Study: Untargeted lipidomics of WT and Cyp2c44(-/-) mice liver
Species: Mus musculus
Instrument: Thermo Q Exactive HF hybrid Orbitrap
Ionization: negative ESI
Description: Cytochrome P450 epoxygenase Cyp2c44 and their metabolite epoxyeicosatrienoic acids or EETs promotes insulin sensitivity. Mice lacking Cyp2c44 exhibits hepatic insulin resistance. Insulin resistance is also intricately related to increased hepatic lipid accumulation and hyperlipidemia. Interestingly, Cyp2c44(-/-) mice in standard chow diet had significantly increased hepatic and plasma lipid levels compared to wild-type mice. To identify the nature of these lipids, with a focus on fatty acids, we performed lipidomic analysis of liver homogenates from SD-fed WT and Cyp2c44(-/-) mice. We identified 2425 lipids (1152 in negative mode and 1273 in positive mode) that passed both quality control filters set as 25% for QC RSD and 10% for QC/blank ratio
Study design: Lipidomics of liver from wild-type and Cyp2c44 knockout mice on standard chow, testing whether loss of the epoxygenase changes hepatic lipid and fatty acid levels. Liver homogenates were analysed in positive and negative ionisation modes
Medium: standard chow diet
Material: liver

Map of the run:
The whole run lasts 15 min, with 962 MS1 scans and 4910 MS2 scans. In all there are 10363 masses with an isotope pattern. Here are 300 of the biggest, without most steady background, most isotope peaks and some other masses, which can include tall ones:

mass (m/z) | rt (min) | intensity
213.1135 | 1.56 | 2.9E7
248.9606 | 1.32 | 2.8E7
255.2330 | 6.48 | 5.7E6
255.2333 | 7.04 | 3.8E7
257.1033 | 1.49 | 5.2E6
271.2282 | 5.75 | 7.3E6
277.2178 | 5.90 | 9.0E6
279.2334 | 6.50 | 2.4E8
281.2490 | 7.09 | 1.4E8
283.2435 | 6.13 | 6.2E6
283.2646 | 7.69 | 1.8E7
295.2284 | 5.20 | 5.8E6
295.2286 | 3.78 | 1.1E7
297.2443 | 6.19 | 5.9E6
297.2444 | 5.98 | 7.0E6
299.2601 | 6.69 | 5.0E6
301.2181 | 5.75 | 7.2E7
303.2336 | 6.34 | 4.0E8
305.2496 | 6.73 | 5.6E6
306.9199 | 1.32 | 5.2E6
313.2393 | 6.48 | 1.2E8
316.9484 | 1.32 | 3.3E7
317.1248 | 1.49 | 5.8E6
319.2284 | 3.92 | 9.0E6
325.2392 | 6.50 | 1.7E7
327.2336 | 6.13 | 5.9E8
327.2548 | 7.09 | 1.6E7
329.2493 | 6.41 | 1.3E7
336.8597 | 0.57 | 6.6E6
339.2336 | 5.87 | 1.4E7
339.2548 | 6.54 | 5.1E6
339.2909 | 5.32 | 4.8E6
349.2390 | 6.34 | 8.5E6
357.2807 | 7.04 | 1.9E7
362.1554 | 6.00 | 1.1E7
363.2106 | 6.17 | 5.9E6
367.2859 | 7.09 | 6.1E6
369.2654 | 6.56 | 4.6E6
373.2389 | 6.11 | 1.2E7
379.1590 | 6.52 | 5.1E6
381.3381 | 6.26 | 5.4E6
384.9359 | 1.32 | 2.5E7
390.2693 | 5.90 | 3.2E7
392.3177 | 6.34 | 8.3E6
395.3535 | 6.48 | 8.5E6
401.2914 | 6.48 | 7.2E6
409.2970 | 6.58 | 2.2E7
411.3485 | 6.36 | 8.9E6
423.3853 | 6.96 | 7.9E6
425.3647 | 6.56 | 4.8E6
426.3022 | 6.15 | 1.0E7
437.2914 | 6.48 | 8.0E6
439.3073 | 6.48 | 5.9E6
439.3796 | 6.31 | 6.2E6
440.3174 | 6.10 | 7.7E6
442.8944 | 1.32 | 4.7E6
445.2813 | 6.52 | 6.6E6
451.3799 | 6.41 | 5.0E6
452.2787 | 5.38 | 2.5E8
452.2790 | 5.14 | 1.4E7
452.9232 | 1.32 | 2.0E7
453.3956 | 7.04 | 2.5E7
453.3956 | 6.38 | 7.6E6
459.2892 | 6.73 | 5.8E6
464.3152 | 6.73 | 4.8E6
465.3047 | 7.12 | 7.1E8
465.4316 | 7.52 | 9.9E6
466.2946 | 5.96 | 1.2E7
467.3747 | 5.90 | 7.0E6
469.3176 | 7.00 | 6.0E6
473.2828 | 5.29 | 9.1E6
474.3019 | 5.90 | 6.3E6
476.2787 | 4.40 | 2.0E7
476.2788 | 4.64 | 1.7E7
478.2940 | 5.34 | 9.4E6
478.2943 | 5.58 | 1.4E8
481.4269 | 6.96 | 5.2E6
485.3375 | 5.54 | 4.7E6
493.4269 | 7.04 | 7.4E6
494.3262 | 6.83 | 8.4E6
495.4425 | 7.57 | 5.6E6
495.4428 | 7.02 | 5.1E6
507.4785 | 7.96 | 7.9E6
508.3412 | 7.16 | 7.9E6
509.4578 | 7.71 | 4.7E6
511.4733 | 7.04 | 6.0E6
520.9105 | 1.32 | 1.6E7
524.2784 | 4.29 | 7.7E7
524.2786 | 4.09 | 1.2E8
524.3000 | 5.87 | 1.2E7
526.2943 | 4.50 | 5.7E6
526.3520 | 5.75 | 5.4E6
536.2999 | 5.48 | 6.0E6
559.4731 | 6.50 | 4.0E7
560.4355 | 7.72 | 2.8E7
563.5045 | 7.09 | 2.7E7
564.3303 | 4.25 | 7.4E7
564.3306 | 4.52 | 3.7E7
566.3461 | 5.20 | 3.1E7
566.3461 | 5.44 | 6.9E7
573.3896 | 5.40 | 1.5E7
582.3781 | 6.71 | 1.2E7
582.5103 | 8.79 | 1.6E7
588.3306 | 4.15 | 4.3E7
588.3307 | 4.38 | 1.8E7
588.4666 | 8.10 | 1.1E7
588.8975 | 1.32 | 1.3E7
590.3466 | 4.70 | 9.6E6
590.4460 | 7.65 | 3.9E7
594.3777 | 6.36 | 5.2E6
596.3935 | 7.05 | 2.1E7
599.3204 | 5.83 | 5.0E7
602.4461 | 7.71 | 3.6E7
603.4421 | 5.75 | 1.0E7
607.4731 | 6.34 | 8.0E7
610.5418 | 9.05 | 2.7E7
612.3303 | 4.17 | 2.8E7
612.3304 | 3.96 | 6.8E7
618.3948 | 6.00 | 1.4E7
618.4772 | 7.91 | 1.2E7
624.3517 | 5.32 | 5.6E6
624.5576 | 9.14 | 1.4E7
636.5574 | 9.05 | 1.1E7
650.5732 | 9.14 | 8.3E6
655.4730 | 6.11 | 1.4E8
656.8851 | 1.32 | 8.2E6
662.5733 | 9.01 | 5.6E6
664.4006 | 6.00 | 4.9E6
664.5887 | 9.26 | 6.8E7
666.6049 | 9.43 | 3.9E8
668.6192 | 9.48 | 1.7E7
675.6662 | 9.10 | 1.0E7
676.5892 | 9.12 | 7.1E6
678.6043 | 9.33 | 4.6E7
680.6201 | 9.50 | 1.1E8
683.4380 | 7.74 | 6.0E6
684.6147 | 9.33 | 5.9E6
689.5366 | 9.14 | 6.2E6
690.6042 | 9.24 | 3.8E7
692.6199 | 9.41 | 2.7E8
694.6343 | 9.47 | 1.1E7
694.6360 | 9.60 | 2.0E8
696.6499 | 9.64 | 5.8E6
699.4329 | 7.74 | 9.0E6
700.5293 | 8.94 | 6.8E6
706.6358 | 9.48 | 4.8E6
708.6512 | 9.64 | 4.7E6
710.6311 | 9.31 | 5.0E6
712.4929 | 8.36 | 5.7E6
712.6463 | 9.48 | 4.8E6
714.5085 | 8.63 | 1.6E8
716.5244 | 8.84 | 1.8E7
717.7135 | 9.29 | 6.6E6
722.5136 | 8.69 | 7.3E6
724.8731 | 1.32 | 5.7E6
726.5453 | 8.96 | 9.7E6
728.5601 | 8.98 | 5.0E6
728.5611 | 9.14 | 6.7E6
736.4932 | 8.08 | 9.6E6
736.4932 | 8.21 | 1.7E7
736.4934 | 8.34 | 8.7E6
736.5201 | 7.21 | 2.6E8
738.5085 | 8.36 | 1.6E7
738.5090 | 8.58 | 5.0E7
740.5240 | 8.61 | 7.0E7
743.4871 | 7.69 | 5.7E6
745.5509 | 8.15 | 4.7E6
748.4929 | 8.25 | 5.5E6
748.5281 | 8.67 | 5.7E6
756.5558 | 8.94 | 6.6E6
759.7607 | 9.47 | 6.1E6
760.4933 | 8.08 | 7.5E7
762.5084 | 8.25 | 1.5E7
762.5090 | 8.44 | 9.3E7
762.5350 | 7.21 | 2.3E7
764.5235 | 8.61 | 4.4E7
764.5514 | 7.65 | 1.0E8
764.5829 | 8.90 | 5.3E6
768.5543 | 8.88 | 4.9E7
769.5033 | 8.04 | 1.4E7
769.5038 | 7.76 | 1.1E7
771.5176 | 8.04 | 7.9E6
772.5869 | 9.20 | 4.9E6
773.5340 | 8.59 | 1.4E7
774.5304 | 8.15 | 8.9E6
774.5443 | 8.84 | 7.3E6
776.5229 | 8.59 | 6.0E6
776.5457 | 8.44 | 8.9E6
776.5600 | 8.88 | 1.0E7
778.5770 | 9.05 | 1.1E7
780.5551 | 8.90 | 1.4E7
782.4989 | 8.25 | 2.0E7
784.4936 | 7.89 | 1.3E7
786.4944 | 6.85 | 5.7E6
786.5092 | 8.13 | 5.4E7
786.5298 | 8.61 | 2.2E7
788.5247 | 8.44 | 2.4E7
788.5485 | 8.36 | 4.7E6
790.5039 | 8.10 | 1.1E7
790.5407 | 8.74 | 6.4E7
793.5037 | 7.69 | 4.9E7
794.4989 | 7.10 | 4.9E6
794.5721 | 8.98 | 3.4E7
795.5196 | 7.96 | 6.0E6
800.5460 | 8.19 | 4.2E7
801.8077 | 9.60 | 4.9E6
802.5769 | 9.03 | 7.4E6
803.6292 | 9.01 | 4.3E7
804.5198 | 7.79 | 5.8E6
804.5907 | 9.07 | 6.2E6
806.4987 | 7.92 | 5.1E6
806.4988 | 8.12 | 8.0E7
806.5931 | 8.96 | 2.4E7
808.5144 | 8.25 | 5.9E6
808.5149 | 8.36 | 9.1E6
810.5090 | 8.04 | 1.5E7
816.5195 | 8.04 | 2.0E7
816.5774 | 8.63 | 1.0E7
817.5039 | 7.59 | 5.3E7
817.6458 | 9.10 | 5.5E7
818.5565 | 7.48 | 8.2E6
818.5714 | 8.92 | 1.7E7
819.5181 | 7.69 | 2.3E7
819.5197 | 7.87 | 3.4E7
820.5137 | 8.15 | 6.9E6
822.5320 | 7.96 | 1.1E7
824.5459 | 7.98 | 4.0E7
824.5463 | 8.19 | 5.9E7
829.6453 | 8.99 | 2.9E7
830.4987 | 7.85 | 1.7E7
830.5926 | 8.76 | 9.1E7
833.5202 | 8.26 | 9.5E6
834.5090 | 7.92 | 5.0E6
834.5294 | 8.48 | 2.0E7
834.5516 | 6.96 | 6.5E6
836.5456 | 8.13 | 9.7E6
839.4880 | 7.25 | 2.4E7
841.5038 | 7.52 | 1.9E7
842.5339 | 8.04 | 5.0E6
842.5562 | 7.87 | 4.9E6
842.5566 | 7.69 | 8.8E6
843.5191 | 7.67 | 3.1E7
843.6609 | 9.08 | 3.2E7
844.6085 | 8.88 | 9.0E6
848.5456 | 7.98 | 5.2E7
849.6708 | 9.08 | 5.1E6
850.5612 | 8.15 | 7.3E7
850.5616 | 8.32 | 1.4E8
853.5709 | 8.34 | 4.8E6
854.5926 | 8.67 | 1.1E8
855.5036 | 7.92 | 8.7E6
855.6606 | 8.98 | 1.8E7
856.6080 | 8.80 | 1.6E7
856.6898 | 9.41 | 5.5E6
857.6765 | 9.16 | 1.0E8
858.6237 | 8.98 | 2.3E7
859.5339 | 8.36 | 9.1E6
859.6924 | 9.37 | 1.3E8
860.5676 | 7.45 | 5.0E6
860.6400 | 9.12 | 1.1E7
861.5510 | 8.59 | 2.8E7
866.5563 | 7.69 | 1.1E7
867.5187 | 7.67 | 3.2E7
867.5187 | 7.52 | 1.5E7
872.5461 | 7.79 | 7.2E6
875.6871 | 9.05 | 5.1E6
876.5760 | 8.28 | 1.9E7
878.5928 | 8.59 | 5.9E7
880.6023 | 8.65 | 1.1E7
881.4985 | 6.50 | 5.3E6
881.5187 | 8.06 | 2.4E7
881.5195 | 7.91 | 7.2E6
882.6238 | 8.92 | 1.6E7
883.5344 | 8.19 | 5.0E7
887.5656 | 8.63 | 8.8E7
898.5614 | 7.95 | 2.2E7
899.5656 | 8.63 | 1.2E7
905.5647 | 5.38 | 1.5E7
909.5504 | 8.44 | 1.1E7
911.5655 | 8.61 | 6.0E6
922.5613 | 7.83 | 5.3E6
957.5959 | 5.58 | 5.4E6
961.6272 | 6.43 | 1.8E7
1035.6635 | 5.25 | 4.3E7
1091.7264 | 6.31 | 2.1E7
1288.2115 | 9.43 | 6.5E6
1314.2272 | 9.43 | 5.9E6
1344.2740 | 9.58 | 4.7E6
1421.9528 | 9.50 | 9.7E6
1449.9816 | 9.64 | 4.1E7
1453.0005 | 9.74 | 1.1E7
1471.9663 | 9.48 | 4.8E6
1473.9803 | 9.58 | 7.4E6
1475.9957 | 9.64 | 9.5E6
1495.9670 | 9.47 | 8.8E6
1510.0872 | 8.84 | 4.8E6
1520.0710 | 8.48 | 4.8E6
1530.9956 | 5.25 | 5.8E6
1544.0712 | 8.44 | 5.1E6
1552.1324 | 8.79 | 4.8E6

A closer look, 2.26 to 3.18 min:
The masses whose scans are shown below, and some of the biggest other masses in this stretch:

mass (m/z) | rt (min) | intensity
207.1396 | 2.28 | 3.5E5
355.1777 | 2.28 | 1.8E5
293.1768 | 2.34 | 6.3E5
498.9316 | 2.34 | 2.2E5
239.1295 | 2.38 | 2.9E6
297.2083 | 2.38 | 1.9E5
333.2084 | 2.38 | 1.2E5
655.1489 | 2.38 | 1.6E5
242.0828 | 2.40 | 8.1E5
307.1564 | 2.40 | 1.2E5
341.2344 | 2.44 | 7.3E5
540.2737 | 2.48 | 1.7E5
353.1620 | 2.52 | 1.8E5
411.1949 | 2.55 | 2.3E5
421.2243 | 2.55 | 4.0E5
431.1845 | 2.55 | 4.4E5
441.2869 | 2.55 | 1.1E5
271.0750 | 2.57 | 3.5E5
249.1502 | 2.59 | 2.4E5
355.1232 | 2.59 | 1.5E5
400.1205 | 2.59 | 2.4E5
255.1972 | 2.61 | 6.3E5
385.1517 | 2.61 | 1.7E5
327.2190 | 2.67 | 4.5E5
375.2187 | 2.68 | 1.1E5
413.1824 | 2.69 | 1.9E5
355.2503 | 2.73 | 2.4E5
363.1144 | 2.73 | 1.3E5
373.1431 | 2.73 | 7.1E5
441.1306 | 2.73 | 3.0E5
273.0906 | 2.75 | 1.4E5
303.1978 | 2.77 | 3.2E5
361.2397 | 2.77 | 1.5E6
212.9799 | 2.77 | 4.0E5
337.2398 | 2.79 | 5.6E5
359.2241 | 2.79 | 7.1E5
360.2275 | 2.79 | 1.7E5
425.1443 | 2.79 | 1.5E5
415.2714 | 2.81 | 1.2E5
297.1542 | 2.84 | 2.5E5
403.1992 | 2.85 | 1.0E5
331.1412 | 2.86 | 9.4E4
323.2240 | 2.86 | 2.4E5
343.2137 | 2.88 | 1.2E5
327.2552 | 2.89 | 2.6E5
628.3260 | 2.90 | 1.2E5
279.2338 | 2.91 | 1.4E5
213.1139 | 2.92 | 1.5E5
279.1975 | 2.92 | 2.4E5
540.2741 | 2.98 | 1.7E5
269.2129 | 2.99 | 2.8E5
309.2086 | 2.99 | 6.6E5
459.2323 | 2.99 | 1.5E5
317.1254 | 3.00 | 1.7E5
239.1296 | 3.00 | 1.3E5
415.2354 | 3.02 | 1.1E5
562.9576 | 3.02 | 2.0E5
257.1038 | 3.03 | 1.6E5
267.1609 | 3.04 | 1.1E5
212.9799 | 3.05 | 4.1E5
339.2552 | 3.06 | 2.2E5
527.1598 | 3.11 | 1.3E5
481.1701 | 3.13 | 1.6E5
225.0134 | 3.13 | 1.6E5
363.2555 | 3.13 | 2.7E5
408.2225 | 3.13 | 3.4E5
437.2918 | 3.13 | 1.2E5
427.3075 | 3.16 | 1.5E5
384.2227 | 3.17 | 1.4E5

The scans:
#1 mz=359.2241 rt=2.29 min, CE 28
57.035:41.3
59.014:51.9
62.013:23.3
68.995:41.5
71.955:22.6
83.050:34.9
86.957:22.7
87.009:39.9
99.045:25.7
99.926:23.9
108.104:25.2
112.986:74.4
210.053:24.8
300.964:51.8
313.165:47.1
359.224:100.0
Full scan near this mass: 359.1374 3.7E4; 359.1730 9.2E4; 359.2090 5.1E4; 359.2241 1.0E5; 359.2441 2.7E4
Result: Best ion formula, uncertain: C22H31O4-. A better scan would help confirm this. Some main peaks are unassigned, so the spectrum may be mixed. The spectrum may be mixed.

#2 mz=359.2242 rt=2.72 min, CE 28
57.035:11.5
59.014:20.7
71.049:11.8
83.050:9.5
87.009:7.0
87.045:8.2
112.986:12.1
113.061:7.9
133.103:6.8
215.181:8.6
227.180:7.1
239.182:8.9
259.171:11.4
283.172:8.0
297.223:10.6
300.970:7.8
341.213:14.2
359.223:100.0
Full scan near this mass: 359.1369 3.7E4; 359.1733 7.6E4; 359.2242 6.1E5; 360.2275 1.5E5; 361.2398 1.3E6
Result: Likely the lipid FA 22:6;O2 (C22H32O4, [M-H]-).
Peak formulas, by exact mass:
57.035 = C3H5O-
59.014 = C2H3O2-
71.049 = C4H7O-
83.050 = C5H7O-
87.009 = C3H3O3-
87.045 = C4H7O2-
113.061 = C6H9O2-
133.103 = C10H13-
215.181 = C16H23-
227.180 = C17H23-
259.171 = C17H23O2-
297.223 = C21H29O-
341.213 = C22H29O3-
359.223 = precursor

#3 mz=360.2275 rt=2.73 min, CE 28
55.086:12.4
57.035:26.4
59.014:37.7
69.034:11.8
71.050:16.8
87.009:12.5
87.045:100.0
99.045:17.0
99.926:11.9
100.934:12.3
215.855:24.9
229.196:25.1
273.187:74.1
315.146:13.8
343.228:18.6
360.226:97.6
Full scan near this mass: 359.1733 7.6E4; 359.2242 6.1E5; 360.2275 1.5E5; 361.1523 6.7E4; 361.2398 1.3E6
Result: Best ion formula, uncertain: C22H31O4-. The selected precursor is its M+1 isotope peak.

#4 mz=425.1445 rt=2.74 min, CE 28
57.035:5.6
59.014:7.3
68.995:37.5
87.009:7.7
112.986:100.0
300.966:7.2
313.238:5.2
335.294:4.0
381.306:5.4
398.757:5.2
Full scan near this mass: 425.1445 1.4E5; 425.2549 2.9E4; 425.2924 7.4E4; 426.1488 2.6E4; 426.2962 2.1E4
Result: Low-mass fragments fit 87.009 C3H3O3-, 59.014 C2H3O2-, 57.035 C3H5O-. The spectrum may be mixed.

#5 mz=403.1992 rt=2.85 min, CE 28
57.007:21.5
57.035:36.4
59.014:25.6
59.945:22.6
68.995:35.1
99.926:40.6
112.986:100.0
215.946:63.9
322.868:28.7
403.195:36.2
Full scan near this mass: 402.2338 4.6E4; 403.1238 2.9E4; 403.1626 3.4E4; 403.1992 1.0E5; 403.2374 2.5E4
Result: Low-mass fragments fit 59.014 C2H3O2-, 57.035 C3H5O-. The spectrum may be mixed.

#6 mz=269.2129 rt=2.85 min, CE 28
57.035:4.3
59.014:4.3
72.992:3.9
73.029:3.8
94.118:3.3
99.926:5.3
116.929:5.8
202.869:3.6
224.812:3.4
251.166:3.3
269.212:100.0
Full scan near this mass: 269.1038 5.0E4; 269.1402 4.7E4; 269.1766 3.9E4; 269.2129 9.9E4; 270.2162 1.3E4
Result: Best ion formula, uncertain: C16H29O3-. The spectrum may be mixed.

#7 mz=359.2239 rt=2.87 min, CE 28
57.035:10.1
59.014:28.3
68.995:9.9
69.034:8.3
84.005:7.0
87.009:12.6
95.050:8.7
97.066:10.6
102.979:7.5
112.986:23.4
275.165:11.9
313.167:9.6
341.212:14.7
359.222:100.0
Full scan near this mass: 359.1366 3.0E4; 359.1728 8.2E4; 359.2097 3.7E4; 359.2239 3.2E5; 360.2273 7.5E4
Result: Tentatively the lipid FA 22:6;O2 (C22H32O4, [M-H]-). A better scan would help confirm this.
Peak formulas, by exact mass:
57.035 = C3H5O-
59.014 = C2H3O2-
69.034 = C4H5O-
87.009 = C3H3O3-
95.050 = C6H7O-
97.066 = C6H9O-
275.165 = C17H23O3-
341.212 = C22H29O3-
359.222 = precursor

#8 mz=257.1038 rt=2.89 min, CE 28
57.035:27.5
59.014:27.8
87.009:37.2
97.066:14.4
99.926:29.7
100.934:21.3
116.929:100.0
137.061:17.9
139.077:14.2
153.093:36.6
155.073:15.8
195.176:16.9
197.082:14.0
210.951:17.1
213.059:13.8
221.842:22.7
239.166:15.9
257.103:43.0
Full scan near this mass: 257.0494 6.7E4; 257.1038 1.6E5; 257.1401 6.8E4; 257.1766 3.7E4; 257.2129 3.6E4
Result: Best ion formula, uncertain: C12H17O6-. A better scan would help confirm this. The spectrum may be mixed.
Peak formulas, by exact mass:
57.035 = C3H5O-
59.014 = C2H3O2-
87.009 = C3H3O3-
97.066 = C6H9O-
137.061 = C8H9O2-
139.077 = C8H11O2-
153.093 = C9H13O2-
155.073 = C8H11O3-
197.082 = C10H13O4-
257.103 = precursor

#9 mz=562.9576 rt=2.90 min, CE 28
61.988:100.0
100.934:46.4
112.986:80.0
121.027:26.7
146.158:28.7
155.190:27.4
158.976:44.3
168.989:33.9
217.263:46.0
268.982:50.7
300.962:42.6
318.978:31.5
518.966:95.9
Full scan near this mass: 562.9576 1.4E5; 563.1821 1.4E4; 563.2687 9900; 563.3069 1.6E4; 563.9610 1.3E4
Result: Likely inorganic or metal-containing ion.

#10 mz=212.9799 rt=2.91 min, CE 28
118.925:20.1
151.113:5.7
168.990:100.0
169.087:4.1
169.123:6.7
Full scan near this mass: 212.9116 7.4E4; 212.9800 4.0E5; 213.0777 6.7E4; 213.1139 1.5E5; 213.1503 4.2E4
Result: [M-H]- of C4HF7O2; probably PFBA, O=C(O)C(F)(F)C(F)(F)C(F)(F)F or a near isomer.
Peak formulas, by exact mass:
168.990 = C3F7-
Ranked candidates for C4HF7O2 [M-H]-:
PFBA, O=C(O)C(F)(F)C(F)(F)C(F)(F)F, p=0.48
none of these, p=0.52

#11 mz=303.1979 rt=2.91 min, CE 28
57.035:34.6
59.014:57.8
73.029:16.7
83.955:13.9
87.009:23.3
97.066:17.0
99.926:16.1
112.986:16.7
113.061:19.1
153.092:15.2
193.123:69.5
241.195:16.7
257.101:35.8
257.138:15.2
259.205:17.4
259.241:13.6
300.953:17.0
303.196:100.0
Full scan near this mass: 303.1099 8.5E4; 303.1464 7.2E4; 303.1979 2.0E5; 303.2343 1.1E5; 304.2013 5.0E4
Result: Best ion formula, uncertain: C19H27O3-. A better scan would help confirm this. The spectrum may be mixed.
Peak formulas, by exact mass:
57.035 = C3H5O-
59.014 = C2H3O2-
73.029 = C3H5O2-
87.009 = C3H3O3-
97.066 = C6H9O-
113.061 = C6H9O2-
153.092 = C9H13O2-
193.123 = C12H17O2-
303.196 = precursor

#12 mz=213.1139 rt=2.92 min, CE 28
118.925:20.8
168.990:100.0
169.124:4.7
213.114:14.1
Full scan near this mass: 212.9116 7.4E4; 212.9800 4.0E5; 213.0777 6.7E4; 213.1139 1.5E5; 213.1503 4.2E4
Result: Best ion formula, uncertain: C11H17O4-. This ion alone may not settle the call. Some main peaks are unassigned, so the spectrum may be mixed. The spectrum may be mixed.

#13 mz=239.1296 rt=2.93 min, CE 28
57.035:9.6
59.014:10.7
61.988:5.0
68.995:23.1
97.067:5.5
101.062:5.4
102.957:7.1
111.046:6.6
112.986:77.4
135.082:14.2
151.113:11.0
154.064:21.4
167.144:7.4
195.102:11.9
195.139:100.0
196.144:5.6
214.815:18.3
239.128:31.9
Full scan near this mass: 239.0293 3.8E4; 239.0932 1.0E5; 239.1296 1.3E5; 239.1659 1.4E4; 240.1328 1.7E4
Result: Best ion formula, uncertain: C13H19O4-. The spectrum may be mixed.
Peak formulas, by exact mass:
57.035 = C3H5O-
59.014 = C2H3O2-
101.062 = C5H9O2-
111.046 = C6H7O2-
135.082 = C9H11O-
151.113 = C10H15O-
154.064 = C8H10O3-•
167.144 = C11H19O-
195.102 = C11H15O3-
195.139 = C12H19O2-
239.128 = precursor

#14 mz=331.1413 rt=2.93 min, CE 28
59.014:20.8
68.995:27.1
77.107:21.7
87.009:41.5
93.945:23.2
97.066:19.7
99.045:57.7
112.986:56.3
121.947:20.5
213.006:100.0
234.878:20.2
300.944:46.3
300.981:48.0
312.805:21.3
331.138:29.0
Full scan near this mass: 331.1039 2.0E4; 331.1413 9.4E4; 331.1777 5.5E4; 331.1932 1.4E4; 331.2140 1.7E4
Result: Low-mass fragments fit 99.045 C5H7O2-, 97.066 C6H9O-, 87.009 C3H3O3-, 59.014 C2H3O2-. The spectrum may be mixed.

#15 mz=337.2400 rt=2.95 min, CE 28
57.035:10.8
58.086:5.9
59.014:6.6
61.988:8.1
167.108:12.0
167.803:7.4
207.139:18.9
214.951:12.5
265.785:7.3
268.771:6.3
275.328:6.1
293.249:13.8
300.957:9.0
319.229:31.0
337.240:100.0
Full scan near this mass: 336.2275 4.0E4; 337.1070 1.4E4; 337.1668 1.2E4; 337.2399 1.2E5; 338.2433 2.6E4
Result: Best ion formula, uncertain: C20H33O4-.
Peak formulas, by exact mass:
57.035 = C3H5O-
59.014 = C2H3O2-
167.108 = C10H15O2-
207.139 = C13H19O2-
293.249 = C19H33O2-
319.229 = C20H31O3-
337.240 = precursor

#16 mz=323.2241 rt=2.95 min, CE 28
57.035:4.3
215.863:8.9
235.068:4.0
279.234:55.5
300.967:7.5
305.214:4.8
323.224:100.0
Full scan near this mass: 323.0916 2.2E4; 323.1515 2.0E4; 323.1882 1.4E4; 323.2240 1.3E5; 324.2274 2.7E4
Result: Ion C19H31O4-, likely [M-H]- of C19H32O4; structure open.
Peak formulas, by exact mass:
57.035 = C3H5O-
279.234 = C18H31O2-
305.214 = C19H29O3-
323.224 = precursor
Ranked candidates for C19H32O4 [M-H]-:
Protolichesterinic acid, C=C1C(=O)OC(CCCCCCCCCCCCC)C1C(=O)O, p=0.24
none of these, p=0.76

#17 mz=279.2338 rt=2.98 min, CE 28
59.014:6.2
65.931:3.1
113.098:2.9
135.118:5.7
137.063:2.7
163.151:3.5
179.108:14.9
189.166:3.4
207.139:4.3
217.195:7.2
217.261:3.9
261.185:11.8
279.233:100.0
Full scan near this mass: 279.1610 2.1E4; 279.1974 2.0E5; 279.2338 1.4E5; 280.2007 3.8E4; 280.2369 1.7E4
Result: Ion C18H31O2-, likely [M-H]- of C18H32O2; structure open.
Peak formulas, by exact mass:
59.014 = C2H3O2-
113.098 = C7H13O-
135.118 = C10H15-
179.108 = C11H15O2-
189.166 = C14H21-
207.139 = C13H19O2-
279.233 = precursor

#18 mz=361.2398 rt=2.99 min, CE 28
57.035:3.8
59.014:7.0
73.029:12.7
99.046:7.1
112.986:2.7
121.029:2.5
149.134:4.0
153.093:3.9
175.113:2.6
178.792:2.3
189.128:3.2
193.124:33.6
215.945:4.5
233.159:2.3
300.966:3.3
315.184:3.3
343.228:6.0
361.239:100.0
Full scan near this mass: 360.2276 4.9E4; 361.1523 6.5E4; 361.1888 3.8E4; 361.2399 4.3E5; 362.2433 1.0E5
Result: Tentatively the lipid FA 22:5;O2 (C22H34O4, [M-H]-).
Peak formulas, by exact mass:
57.035 = C3H5O-
59.014 = C2H3O2-
73.029 = C3H5O2-
99.046 = C5H7O2-
121.029 = C7H5O2-
149.134 = C11H17-
153.093 = C9H13O2-
175.113 = C12H15O-
193.124 = C12H17O2-
343.228 = C22H31O3-
361.239 = precursor

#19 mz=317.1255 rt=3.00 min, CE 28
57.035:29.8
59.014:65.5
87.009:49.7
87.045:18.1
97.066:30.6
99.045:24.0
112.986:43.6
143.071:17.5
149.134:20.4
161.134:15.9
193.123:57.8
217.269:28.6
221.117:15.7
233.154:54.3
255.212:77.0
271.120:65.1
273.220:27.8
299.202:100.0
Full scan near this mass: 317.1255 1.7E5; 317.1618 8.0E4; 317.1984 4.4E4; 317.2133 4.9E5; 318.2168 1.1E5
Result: Losses from the precursor: CH2O2 to 271.120. Low-mass fragments fit 149.134 C11H17-, 97.066 C6H9O-, 87.045 C4H7O2-, 87.009 C3H3O3-, 59.014 C2H3O2-, 57.035 C3H5O-. The spectrum may be mixed.

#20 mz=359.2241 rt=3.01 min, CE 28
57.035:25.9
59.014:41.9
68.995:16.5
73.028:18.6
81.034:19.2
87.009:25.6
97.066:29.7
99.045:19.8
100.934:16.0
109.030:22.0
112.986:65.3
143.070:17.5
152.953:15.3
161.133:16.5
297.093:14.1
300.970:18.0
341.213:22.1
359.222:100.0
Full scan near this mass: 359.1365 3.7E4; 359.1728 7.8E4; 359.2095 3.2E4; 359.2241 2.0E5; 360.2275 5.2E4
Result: Best ion formula, uncertain: C22H31O4-.

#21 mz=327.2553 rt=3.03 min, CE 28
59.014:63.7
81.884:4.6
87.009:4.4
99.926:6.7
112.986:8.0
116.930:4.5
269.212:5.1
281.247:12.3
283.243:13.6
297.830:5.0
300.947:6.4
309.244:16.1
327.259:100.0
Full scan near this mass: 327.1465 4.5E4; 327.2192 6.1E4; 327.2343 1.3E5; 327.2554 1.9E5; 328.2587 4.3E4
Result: Candidate ion formulas, none certain: C19H35O4-, score 0.91. Under C19H35O4-: peaks explained: 309.244 C19H33O3-, 269.212 C16H29O3-, 87.009 C3H3O3-, 59.014 C2H3O2-. The spectrum may be mixed.

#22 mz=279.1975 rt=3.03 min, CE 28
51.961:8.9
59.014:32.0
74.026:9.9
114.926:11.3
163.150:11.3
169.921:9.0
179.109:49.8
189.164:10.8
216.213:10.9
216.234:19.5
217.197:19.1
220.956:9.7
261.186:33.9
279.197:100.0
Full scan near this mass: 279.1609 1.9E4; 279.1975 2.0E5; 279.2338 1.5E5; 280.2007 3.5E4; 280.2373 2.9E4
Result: Tentatively the lipid FA 17:3;O (C17H28O3, [M-H]-). The spectrum may be mixed.
Peak formulas, by exact mass:
59.014 = C2H3O2-
163.150 = C12H19-
179.109 = C11H15O2-
189.164 = C14H21-
217.197 = C16H25-
261.186 = C17H25O2-
279.197 = precursor

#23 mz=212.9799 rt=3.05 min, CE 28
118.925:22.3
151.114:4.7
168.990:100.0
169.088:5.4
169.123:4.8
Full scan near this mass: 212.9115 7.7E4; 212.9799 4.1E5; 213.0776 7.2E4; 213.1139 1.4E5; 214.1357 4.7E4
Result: [M-H]- of C4HF7O2; probably PFBA, O=C(O)C(F)(F)C(F)(F)C(F)(F)F or a near isomer. Class: Alkyl halides.
Peak formulas, by exact mass:
168.990 = C3F7-
Ranked candidates for C4HF7O2 [M-H]-:
PFBA, O=C(O)C(F)(F)C(F)(F)C(F)(F)F, p=0.48
none of these, p=0.52

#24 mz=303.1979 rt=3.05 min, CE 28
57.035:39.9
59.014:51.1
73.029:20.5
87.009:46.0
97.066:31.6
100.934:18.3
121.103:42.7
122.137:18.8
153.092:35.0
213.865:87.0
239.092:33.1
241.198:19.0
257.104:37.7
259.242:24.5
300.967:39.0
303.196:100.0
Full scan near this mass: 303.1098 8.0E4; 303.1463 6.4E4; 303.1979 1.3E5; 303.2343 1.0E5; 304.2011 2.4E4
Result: Best ion formula, uncertain: C19H27O3-. A better scan would help confirm this. The spectrum may be mixed.
Peak formulas, by exact mass:
57.035 = C3H5O-
59.014 = C2H3O2-
73.029 = C3H5O2-
87.009 = C3H3O3-
97.066 = C6H9O-
121.103 = C9H13-
153.092 = C9H13O2-
241.198 = C18H25-
303.196 = precursor

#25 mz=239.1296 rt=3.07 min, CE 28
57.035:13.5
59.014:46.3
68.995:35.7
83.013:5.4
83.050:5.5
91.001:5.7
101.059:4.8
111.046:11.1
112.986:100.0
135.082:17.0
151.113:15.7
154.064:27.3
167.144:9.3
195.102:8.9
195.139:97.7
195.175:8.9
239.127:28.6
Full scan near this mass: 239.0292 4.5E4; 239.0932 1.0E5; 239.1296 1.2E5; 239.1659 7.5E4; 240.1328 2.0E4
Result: Best ion formula, uncertain: C13H19O4-. The spectrum may be mixed.
Peak formulas, by exact mass:
57.035 = C3H5O-
59.014 = C2H3O2-
83.013 = C4H3O2-
83.050 = C5H7O-
111.046 = C6H7O2-
135.082 = C9H11O-
151.113 = C10H15O-
154.064 = C8H10O3-•
167.144 = C11H19O-
195.102 = C11H15O3-
195.139 = C12H19O2-
239.127 = precursor

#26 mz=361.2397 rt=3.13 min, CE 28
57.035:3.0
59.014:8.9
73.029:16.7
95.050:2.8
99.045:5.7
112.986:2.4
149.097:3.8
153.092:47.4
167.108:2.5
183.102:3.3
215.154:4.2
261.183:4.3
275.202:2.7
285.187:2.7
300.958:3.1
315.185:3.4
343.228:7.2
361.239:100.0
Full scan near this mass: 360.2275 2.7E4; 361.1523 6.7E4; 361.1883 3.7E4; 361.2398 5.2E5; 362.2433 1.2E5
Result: Ion C22H33O4-, likely [M-H]- of C22H34O4; structure open.
Peak formulas, by exact mass:
57.035 = C3H5O-
59.014 = C2H3O2-
73.029 = C3H5O2-
95.050 = C6H7O-
99.045 = C5H7O2-
149.097 = C10H13O-
153.092 = C9H13O2-
167.108 = C10H15O2-
275.202 = C18H27O2-
285.187 = C19H25O2-
343.228 = C22H31O3-
361.239 = precursor

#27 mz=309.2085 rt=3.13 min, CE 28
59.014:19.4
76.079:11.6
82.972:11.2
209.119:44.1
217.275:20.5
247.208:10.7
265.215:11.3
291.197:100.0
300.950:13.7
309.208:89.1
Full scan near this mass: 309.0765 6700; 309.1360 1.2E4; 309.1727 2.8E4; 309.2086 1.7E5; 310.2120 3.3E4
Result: Best ion formula, uncertain: C18H29O4-.
Peak formulas, by exact mass:
59.014 = C2H3O2-
209.119 = C12H17O3-
291.197 = C18H27O3-
309.208 = precursor

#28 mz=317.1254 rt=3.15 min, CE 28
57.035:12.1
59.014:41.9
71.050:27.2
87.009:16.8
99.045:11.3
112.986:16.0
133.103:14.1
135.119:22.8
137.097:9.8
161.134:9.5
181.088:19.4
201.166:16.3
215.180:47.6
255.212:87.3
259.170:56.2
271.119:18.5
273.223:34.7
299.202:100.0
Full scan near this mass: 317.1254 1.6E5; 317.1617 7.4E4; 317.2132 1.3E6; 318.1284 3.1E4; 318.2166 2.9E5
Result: Best ion formula, uncertain: C14H21O8-. This ion alone may not settle the call. The spectrum may be mixed.

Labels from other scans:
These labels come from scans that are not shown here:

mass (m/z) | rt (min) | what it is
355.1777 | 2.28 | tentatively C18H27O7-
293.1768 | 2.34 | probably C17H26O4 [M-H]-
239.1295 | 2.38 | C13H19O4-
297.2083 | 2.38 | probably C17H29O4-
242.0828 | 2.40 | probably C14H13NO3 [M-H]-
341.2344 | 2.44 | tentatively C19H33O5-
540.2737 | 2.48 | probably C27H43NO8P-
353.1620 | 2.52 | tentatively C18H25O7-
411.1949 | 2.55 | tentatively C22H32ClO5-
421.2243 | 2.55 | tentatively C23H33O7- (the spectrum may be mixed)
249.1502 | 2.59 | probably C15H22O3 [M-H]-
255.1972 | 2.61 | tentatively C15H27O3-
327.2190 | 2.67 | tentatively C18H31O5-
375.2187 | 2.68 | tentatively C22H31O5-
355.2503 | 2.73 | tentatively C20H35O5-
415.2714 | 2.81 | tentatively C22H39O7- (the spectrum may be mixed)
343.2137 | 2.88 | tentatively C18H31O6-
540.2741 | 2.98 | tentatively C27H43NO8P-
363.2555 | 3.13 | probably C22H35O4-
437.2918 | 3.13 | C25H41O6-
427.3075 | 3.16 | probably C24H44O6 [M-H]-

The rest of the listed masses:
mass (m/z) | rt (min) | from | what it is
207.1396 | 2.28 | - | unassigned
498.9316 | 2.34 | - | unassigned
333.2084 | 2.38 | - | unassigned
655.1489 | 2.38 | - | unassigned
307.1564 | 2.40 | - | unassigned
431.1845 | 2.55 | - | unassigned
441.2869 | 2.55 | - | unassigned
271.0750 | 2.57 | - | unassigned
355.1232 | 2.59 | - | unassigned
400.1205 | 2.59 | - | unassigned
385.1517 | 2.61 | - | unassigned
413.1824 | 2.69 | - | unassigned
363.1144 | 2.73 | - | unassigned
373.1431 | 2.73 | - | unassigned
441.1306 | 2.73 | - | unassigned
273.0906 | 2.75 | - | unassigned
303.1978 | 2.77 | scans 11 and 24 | tentatively C19H27O3- (the spectrum may be mixed)
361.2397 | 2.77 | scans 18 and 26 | tentatively FA 22:5;O2, C22H34O4 [M-H]-
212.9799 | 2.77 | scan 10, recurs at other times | likely PFBA or an isomer, C4HF7O2 [M-H]-, usually a lab contaminant (perhaps background, or a peak's tail)
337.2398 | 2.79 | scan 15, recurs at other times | tentatively C20H33O4- (perhaps background, or a peak's tail)
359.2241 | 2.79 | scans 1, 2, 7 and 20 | likely FA 22:6;O2, C22H32O4 [M-H]-
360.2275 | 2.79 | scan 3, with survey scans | probably an isotope peak of 359.2241
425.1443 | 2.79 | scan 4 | unassigned
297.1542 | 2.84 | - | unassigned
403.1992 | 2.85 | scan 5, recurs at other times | unassigned (perhaps background, or a peak's tail)
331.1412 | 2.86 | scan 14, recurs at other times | unassigned (perhaps background, or a peak's tail)
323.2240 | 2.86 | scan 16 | probably C19H32O4 [M-H]-
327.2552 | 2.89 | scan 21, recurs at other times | unassigned (perhaps background, or a peak's tail)
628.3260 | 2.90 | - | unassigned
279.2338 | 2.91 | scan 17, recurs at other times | probably C18H32O2 [M-H]- (perhaps background, or a peak's tail)
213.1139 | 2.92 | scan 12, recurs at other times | tentatively C11H17O4- (the spectrum may be mixed) (perhaps background, or a peak's tail)
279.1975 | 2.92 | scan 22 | tentatively FA 17:3;O, C17H28O3 [M-H]- (the spectrum may be mixed)
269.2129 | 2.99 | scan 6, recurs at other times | tentatively C16H29O3- (the spectrum may be mixed) (perhaps background, or a peak's tail)
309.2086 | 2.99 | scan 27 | tentatively C18H29O4-
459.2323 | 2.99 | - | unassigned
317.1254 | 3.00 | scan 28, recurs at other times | tentatively C14H21O8- (the spectrum may be mixed) (perhaps background, or a peak's tail)
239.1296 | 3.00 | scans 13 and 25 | tentatively C13H19O4- (the spectrum may be mixed)
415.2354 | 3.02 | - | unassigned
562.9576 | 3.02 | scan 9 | probably an inorganic or metal-containing ion
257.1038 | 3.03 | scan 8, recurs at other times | tentatively C12H17O6- (the spectrum may be mixed) (perhaps background, or a peak's tail)
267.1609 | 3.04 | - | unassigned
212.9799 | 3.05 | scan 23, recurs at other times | likely PFBA or an isomer, C4HF7O2 [M-H]-, usually a lab contaminant (perhaps background, or a peak's tail)
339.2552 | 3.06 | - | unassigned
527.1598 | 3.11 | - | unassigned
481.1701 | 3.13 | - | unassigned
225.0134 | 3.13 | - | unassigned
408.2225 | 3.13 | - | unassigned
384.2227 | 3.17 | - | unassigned